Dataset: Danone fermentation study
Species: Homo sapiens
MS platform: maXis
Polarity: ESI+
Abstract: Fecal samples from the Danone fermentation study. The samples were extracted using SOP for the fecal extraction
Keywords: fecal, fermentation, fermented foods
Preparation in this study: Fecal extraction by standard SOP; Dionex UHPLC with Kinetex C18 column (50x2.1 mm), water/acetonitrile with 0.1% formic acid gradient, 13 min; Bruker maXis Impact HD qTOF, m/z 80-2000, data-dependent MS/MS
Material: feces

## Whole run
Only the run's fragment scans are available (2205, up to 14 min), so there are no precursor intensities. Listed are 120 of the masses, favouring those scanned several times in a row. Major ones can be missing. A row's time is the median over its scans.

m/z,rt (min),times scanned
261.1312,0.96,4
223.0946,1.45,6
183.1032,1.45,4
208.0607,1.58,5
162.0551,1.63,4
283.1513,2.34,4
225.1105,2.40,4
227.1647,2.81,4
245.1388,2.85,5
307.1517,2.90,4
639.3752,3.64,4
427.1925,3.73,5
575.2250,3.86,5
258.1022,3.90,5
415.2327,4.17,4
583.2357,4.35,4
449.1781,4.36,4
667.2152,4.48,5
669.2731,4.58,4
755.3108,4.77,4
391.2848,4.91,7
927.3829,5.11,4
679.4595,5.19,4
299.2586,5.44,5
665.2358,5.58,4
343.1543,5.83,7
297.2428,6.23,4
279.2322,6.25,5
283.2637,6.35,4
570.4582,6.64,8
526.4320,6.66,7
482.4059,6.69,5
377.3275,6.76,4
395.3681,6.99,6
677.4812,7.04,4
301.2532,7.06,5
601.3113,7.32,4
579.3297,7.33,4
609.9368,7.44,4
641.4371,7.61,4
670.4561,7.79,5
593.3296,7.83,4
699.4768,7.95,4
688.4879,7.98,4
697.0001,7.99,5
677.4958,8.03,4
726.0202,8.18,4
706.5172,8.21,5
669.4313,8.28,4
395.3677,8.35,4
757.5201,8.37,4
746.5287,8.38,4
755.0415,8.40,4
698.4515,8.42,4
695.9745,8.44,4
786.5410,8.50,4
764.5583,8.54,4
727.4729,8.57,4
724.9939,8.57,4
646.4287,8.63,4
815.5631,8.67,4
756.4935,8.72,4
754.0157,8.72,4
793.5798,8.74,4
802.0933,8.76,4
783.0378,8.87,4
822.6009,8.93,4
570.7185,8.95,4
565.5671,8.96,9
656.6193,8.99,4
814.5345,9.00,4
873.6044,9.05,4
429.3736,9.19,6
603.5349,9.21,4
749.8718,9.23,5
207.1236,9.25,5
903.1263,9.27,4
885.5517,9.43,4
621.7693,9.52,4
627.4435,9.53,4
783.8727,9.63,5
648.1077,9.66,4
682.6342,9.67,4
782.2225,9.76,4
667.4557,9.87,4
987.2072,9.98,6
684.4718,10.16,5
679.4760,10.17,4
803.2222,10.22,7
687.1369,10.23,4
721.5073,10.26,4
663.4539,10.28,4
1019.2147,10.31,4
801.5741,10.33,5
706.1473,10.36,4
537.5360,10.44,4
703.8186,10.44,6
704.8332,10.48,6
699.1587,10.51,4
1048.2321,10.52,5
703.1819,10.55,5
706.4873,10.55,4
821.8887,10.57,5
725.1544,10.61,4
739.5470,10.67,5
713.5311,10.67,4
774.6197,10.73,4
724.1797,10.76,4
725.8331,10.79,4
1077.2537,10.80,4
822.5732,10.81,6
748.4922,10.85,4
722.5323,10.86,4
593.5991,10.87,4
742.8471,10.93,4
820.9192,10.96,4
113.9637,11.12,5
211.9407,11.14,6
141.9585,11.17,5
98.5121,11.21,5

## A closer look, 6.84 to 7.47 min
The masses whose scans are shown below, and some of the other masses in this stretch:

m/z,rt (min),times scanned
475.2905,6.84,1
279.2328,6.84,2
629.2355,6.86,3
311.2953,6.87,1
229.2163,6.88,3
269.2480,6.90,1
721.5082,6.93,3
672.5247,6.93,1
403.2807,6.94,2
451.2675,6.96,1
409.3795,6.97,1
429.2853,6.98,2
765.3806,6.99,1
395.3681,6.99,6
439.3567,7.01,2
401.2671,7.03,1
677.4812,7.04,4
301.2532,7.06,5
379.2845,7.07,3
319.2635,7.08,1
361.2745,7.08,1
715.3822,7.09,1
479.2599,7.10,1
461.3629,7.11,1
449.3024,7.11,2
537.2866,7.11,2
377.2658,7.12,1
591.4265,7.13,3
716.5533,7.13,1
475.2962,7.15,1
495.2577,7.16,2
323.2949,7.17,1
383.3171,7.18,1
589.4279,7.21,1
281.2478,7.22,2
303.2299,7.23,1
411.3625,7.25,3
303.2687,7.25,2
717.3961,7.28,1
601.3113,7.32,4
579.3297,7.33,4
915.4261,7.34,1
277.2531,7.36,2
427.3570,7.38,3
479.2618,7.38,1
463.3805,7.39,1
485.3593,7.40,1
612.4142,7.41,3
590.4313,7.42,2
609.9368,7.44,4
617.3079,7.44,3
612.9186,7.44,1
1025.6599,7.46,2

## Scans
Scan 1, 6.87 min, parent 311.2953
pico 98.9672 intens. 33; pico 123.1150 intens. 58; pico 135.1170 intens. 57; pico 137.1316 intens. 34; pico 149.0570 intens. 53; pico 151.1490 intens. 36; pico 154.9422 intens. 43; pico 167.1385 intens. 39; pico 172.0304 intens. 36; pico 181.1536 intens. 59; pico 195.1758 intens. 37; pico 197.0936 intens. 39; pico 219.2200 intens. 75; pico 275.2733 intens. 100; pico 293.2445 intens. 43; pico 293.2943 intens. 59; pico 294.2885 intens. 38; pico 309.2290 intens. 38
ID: Best ion formula, uncertain: C20H39O2+.

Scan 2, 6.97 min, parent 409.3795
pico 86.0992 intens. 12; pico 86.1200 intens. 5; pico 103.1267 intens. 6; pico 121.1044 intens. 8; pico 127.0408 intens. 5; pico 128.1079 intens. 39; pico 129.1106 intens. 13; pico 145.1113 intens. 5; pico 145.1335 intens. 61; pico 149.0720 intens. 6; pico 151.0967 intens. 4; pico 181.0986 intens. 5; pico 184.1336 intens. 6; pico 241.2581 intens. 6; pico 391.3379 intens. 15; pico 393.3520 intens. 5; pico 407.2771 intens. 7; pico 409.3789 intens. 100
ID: Best ion formula, uncertain: C25H49N2O2+. Estimated probability 0.64.
Assigned peaks:
  128.1079 C7H14NO+
  145.1335 C7H17N2O+
  184.1336 C10H18NO2+
  409.3789 precursor

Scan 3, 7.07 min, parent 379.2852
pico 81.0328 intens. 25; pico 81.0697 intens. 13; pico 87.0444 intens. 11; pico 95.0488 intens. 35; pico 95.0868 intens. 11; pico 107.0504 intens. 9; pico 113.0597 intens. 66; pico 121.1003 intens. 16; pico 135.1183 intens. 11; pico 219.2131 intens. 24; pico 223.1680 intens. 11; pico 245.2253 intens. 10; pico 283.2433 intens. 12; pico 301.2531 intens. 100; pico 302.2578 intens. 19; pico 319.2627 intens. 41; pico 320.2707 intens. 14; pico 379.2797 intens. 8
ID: Tentatively Persenone A, CCCCCC=CCC=CCCCCCC=CC(=O)CC(O)COC(C)=O or a related isomer (C23H38O4, [M+H]+). Estimated probability 0.51.
Assigned peaks:
  81.0328 C5H5O+
  81.0697 C6H9+
  87.0444 C4H7O2+
  95.0488 C6H7O+
  113.0597 C6H9O2+
  283.2433 C21H31+
  301.2531 C21H33O+
  319.2627 C21H35O2+
  320.2707 C21H36O2+•

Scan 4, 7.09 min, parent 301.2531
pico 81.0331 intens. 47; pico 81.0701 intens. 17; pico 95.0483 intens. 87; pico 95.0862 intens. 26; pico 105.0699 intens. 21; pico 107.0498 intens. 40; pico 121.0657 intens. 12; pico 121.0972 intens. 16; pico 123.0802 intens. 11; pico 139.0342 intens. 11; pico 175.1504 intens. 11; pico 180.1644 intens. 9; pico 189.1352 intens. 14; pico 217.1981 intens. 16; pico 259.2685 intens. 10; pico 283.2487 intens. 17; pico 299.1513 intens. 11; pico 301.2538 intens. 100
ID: Best ion formula, uncertain: C21H33O+. Estimated probability 0.86.
Assigned peaks:
  81.0331 C5H5O+
  81.0701 C6H9+
  95.0483 C6H7O+
  95.0862 C7H11+
  105.0699 C8H9+
  107.0498 C7H7O+
  121.0657 C8H9O+
  123.0802 C8H11O+
  301.2538 precursor

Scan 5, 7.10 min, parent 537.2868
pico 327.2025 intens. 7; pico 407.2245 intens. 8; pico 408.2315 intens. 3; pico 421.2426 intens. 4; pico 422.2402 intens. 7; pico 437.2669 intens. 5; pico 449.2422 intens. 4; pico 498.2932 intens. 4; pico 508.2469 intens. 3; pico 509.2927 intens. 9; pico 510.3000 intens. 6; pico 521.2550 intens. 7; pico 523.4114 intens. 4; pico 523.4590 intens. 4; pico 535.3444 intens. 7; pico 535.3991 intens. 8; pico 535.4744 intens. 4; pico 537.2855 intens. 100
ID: Best ion formula, uncertain: C33H37N4O3+. This scan alone may not settle the call.

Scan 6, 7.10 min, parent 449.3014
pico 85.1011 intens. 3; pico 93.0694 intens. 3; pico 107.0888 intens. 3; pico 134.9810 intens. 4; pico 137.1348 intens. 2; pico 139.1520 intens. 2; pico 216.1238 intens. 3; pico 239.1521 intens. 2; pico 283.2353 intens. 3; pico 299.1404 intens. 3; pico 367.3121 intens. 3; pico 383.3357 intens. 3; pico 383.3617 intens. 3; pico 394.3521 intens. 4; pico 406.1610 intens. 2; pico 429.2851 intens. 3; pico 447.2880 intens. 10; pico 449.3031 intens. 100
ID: Small ions: 93.0694 C7H9+, 85.1011 C6H13+. Formula: undetermined. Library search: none.

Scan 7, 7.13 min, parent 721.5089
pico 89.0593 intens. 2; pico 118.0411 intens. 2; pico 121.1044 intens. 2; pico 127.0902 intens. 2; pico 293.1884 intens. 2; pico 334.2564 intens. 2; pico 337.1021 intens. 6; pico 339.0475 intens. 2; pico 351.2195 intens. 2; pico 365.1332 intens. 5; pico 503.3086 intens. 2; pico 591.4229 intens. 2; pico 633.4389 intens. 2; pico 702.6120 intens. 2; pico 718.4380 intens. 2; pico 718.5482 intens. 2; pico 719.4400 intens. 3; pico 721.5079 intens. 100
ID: Best ion formula, uncertain: C36H74NaO12+. Another ion of the same compound would help confirm this.

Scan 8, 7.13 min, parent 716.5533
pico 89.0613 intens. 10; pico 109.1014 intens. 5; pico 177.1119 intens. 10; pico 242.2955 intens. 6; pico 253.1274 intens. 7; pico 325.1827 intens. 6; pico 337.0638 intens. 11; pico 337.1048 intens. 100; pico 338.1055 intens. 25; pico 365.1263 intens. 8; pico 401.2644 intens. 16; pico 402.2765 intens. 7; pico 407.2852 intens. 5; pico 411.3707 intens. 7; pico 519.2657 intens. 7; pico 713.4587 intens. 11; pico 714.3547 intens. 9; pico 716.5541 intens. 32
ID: Best ion formula, uncertain: C36H78NO12+. This scan alone may not settle the call.

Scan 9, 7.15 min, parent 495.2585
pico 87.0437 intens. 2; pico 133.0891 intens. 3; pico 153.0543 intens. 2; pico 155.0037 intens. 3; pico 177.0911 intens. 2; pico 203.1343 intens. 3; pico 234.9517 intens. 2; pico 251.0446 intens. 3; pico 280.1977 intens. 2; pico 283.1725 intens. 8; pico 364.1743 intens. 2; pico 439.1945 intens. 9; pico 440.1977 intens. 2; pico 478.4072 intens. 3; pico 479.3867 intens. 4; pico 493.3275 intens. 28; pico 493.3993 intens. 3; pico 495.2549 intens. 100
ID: Small ions: 87.0437 C4H7O2+. Formula: undetermined. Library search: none.

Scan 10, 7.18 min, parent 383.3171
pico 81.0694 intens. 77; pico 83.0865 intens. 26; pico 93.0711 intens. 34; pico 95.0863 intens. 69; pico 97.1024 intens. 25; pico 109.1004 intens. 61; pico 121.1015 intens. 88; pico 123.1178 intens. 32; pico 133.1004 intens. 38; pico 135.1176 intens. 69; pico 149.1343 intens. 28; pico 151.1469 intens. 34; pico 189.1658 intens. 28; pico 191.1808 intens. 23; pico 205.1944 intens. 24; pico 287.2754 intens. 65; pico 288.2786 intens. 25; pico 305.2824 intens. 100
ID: Best ion formula, uncertain: C23H43O4+. Another ion of the same compound would help confirm this. Estimated probability 0.66.
Assigned peaks:
  81.0694 C6H9+
  83.0865 C6H11+
  95.0863 C7H11+
  109.1004 C8H13+
  121.1015 C9H13+
  123.1178 C9H15+
  133.1004 C10H13+
  135.1176 C10H15+
  205.1944 C15H25+

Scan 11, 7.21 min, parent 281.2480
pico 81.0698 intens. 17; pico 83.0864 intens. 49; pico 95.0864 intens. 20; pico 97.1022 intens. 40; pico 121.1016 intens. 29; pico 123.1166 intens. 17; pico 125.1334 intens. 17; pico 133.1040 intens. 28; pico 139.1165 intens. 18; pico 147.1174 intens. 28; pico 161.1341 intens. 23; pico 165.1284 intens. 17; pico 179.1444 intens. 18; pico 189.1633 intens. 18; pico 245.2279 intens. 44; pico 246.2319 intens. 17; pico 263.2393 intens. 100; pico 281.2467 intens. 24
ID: The ion is C18H33O2+. This scan alone may not settle the call.

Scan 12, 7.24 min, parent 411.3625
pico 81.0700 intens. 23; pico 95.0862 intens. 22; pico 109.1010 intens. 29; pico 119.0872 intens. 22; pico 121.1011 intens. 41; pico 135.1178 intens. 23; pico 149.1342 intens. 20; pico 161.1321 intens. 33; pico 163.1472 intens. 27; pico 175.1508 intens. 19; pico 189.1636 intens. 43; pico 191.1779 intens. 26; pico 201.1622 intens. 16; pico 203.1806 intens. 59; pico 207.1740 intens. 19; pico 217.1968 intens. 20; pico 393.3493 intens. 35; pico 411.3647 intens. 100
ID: The ion is C29H47O+.

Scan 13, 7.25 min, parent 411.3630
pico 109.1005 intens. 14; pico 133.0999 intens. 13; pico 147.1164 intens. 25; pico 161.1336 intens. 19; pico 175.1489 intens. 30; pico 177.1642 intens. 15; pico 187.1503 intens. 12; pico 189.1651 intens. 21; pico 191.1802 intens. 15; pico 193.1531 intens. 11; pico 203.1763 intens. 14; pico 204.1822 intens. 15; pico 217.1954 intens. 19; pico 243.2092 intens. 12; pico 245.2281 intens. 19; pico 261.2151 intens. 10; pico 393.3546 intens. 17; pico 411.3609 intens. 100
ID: The ion is C29H47O+.

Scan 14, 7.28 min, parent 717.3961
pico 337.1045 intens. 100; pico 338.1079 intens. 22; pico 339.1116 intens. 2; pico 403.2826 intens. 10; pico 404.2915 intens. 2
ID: Tentative formulas, best first: C38H57N2O11+ 0.12. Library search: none.

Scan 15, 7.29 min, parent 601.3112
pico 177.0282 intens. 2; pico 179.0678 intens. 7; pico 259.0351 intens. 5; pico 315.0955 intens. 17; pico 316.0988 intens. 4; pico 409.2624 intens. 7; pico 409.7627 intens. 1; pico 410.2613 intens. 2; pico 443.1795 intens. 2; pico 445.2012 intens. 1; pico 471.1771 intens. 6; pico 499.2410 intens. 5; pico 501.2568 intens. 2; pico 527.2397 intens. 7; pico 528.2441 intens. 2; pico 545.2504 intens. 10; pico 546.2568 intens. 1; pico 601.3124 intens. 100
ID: Ion C28H51NaO10P+, likely [M+Na]+ of C28H51O10P; structure open. This scan alone may not settle the call. Estimated probability 0.79.
Assigned peaks:
  177.0282 C4H11NaO4P+
  179.0678 C8H12NaO3+
  259.0351 C8H13NaO6P+
  443.1795 C19H33NaO8P+
  445.2012 C21H34O8P+
  471.1771 C20H33NaO9P+
  527.2397 C24H41NaO9P+
  545.2504 C24H43NaO10P+
  601.3124 precursor

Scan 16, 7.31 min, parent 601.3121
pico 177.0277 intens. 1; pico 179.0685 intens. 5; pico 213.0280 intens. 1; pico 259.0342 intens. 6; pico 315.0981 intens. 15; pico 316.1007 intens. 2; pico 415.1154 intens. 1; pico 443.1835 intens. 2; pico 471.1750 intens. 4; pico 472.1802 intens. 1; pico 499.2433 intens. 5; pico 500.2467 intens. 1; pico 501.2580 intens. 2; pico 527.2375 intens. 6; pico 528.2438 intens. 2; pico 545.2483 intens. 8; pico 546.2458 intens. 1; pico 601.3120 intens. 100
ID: Ion C28H51NaO10P+, likely [M+Na]+ of C28H51O10P; structure open. Estimated probability 0.84.
Assigned peaks:
  179.0685 C8H12NaO3+
  213.0280 C7H11NaO4P+
  259.0342 C8H13NaO6P+
  315.0981 C12H21NaO6P+
  415.1154 C16H25NaO9P+
  471.1750 C20H33NaO9P+
  499.2433 C23H41NaO8P+
  501.2580 C23H43NaO8P+
  527.2375 C24H41NaO9P+
  545.2483 C24H43NaO10P+
  601.3120 precursor

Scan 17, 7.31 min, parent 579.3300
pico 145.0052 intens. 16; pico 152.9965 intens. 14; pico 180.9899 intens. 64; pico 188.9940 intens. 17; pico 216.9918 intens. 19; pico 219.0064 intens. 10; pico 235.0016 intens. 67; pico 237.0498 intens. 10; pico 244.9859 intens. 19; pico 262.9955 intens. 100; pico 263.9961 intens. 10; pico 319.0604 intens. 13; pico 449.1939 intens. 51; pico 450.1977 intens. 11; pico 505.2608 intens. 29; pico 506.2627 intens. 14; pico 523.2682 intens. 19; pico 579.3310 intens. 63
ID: Comes out with scan 15, and the two masses fit one molecule, C28H51O10P, as [M+Na]+ there and [M+H]+ here. That would make the ion C28H52O10P+.
Assigned peaks:
  145.0052 C5H6O3P+
  180.9899 C4H6O6P+
  219.0064 C7H8O6P+
  235.0016 C7H8O7P+
  244.9859 C8H6O7P+
  262.9955 C8H8O8P+
  449.1939 C20H34O9P+
  523.2682 C24H44O10P+
  579.3310 precursor

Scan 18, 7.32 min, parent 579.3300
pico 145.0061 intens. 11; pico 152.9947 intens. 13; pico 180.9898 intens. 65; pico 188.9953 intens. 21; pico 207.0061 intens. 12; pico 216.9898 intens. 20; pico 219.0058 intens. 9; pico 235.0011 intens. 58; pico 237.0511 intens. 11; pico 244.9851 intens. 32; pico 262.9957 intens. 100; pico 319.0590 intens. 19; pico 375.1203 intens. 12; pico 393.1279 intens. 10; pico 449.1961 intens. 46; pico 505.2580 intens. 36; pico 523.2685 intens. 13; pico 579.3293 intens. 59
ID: Elutes with scan 15, and the two masses fit one molecule, C28H51O10P, as [M+Na]+ there and [M+H]+ here. That would make the ion C28H52O10P+.
Assigned peaks:
  152.9947 C3H6O5P+
  180.9898 C4H6O6P+
  188.9953 C6H6O5P+
  207.0061 C6H8O6P+
  216.9898 C7H6O6P+
  219.0058 C7H8O6P+
  235.0011 C7H8O7P+
  244.9851 C8H6O7P+
  262.9957 C8H8O8P+
  449.1961 C20H34O9P+
  505.2580 C24H42O9P+
  523.2685 C24H44O10P+
  579.3293 precursor

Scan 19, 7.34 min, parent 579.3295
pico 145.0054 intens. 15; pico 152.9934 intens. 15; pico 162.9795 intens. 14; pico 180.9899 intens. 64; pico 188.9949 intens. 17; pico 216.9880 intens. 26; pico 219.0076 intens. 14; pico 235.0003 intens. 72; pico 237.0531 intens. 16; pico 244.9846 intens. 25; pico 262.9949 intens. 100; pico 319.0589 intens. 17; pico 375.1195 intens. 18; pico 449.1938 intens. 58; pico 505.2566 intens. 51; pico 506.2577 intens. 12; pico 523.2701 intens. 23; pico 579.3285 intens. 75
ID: Elutes with scan 15, and together they fit one molecule, C28H51O10P, as [M+Na]+ there and [M+H]+ here. The ion is then C28H52O10P+.
Assigned peaks:
  145.0054 C5H6O3P+
  162.9795 C4H4O5P+
  180.9899 C4H6O6P+
  188.9949 C6H6O5P+
  235.0003 C7H8O7P+
  237.0531 C8H14O6P+
  244.9846 C8H6O7P+
  262.9949 C8H8O8P+
  449.1938 C20H34O9P+
  505.2566 C24H42O9P+
  579.3285 precursor

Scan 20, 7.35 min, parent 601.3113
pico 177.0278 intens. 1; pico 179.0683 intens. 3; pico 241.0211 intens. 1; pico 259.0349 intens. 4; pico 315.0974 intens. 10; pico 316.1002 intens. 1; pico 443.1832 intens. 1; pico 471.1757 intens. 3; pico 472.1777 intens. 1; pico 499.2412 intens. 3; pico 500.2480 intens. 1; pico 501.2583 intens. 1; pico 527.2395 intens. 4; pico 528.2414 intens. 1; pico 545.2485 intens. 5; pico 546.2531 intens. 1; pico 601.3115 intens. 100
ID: Ion C28H51NaO10P+, likely [M+Na]+ of C28H51O10P; structure open. Estimated probability 0.84.
Assigned peaks:
  179.0683 C8H12NaO3+
  259.0349 C8H13NaO6P+
  315.0974 C12H21NaO6P+
  443.1832 C19H33NaO8P+
  471.1757 C20H33NaO9P+
  501.2583 C23H43NaO8P+
  527.2395 C24H41NaO9P+
  545.2485 C24H43NaO10P+
  601.3115 precursor

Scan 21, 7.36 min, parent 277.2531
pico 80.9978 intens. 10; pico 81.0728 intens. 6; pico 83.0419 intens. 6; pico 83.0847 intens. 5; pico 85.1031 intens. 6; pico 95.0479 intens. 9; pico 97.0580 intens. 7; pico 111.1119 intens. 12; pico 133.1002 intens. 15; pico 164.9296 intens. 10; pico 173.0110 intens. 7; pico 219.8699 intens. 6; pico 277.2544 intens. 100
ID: The ion is C19H33O+. This scan alone may not settle the call.

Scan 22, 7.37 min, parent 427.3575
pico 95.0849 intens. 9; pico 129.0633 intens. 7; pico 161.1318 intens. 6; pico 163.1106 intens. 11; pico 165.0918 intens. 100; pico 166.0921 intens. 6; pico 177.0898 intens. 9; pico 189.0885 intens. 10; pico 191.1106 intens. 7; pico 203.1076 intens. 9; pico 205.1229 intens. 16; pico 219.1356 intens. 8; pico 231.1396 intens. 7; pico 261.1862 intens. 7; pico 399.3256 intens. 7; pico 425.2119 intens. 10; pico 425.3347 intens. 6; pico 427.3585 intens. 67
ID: Ion C29H47O2+, likely [M+H]+ of C29H46O2; structure open. Estimated probability 0.85. Class: Prenol lipids.
Assigned peaks:
  95.0849 C7H11+
  161.1318 C12H17+
  165.0918 C10H13O2+
  203.1076 C13H15O2+
  205.1229 C13H17O2+
  261.1862 C17H25O2+
  399.3256 C27H43O2+
  427.3585 precursor
Candidates for C29H46O2 [M+H]+, with the chance of each:
  CC(C)=CCCC(C)=CCCC(C)CCCC1(C)CCc2c(C)c(O)c(C)c(C)c2O1: 0.38
  C=CC(C(C)CCC=C(C)CCCC(C)C)C1(C)CCc2c(C)c(O)c(C)c(C)c2O1: 0.08
  Cc1c(C)c2c(c(C)c1O)CCC(C)(CCCC(C)CC=CC(C)C=CCC(C)C)O2: 0.07
  CC(C)=CCCC(C)CCCC(C)=CCCC1(C)CCc2c(C)c(O)c(C)c(C)c2O1 (in silico): 0.03
  something else: 0.44

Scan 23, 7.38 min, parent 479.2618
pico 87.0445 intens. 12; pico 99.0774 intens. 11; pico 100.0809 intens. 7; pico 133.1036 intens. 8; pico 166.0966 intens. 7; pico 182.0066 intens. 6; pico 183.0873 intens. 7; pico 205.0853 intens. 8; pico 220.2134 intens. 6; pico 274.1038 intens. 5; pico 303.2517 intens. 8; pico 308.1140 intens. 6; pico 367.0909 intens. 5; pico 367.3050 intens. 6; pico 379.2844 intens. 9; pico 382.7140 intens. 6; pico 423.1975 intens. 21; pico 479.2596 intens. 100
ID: Ion C24H40NaO8+, likely [M+Na]+ of C24H40O8; structure open.

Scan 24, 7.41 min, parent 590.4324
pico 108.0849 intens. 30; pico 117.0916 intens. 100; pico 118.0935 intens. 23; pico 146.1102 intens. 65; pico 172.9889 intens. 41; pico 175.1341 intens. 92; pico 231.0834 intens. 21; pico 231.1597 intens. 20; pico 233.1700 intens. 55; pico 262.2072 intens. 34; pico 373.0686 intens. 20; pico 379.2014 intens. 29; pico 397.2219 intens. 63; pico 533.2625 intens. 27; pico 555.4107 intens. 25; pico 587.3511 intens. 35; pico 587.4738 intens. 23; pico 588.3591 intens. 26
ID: Small ions: 117.0916 C6H13O2+. Formula: undetermined. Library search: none.

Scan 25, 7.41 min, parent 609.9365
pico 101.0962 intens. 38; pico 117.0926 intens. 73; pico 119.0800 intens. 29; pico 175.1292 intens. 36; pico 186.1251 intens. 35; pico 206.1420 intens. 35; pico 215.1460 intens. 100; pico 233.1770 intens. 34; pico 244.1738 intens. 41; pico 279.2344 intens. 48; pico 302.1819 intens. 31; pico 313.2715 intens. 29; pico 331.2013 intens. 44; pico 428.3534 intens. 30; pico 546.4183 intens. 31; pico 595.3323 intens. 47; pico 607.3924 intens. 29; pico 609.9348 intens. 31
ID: Small ions: 101.0962 C6H13O+. Formula: undetermined. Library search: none.

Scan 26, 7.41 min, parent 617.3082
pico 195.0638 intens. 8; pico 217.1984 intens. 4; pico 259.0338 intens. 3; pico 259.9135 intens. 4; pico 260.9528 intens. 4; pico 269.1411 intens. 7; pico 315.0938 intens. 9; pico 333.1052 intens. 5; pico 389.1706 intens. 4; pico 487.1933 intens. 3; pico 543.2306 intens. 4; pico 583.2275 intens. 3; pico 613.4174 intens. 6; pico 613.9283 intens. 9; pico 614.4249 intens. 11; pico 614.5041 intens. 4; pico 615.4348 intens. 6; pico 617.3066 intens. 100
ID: Formula: undetermined. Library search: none.

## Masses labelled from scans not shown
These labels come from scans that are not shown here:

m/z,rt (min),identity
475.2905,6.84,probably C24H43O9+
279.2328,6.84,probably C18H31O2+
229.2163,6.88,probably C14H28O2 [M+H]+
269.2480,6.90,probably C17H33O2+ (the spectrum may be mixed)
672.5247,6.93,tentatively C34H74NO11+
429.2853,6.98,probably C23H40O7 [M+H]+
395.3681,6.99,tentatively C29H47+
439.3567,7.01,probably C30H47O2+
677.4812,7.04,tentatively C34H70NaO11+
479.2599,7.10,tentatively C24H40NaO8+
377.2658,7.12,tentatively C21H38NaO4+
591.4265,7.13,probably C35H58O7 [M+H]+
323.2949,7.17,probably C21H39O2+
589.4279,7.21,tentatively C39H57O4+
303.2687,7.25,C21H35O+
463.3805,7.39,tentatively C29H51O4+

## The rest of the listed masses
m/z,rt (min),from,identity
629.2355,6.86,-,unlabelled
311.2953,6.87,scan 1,tentatively C20H39O2+
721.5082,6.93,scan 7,tentatively C36H74NaO12+
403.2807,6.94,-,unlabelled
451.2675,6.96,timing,probably [M+Na]+ of the molecule that gives 429.2853 (C23H40O7)
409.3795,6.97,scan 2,tentatively C25H49N2O2+
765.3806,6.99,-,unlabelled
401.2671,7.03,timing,probably [M+Na]+ of the molecule that gives 379.2845 (tentatively Persenone A or an isomer)
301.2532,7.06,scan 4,tentatively C21H33O+
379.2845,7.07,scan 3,"tentatively Persenone A or an isomer, C23H38O4 [M+H]+"
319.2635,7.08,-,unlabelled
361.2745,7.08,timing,probably [M+H-H2O]+ of the molecule that gives 379.2845 (tentatively Persenone A or an isomer)
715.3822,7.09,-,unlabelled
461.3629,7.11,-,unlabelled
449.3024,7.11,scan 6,unlabelled
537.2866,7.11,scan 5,tentatively C33H37N4O3+
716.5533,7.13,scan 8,tentatively C36H78NO12+
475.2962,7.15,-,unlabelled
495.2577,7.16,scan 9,unlabelled
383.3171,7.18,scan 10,tentatively C23H43O4+
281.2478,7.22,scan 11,probably C18H33O2+
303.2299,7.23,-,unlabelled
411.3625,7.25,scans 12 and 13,probably C29H47O+
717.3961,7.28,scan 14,unlabelled
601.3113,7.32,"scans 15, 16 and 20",probably C28H51O10P [M+Na]+
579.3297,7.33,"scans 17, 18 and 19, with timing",probably [M+H]+ of the molecule that gives 601.3113 (C28H51O10P)
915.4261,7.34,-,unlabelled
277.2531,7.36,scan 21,probably C19H33O+
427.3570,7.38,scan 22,probably C29H46O2 [M+H]+
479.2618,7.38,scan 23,probably C24H40O8 [M+Na]+
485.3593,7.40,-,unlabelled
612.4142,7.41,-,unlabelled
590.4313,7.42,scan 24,unlabelled
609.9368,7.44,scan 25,unlabelled
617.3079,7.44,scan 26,unlabelled
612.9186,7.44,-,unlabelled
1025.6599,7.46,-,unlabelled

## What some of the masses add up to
- At 6.98 min, 2 masses probably come from one molecule, C23H40O7: 429.2853 [M+H]+ and 451.2675 [M+Na]+.
- At 7.07 min, 3 masses probably come from one molecule, tentatively Persenone A or an isomer (C23H38O4): 379.2845 [M+H]+, 401.2671 [M+Na]+ and 361.2745 [M+H-H2O]+.
- At 7.32 min, 2 masses probably come from one molecule, C28H51O10P: 601.3113 [M+Na]+ and 579.3297 [M+H]+.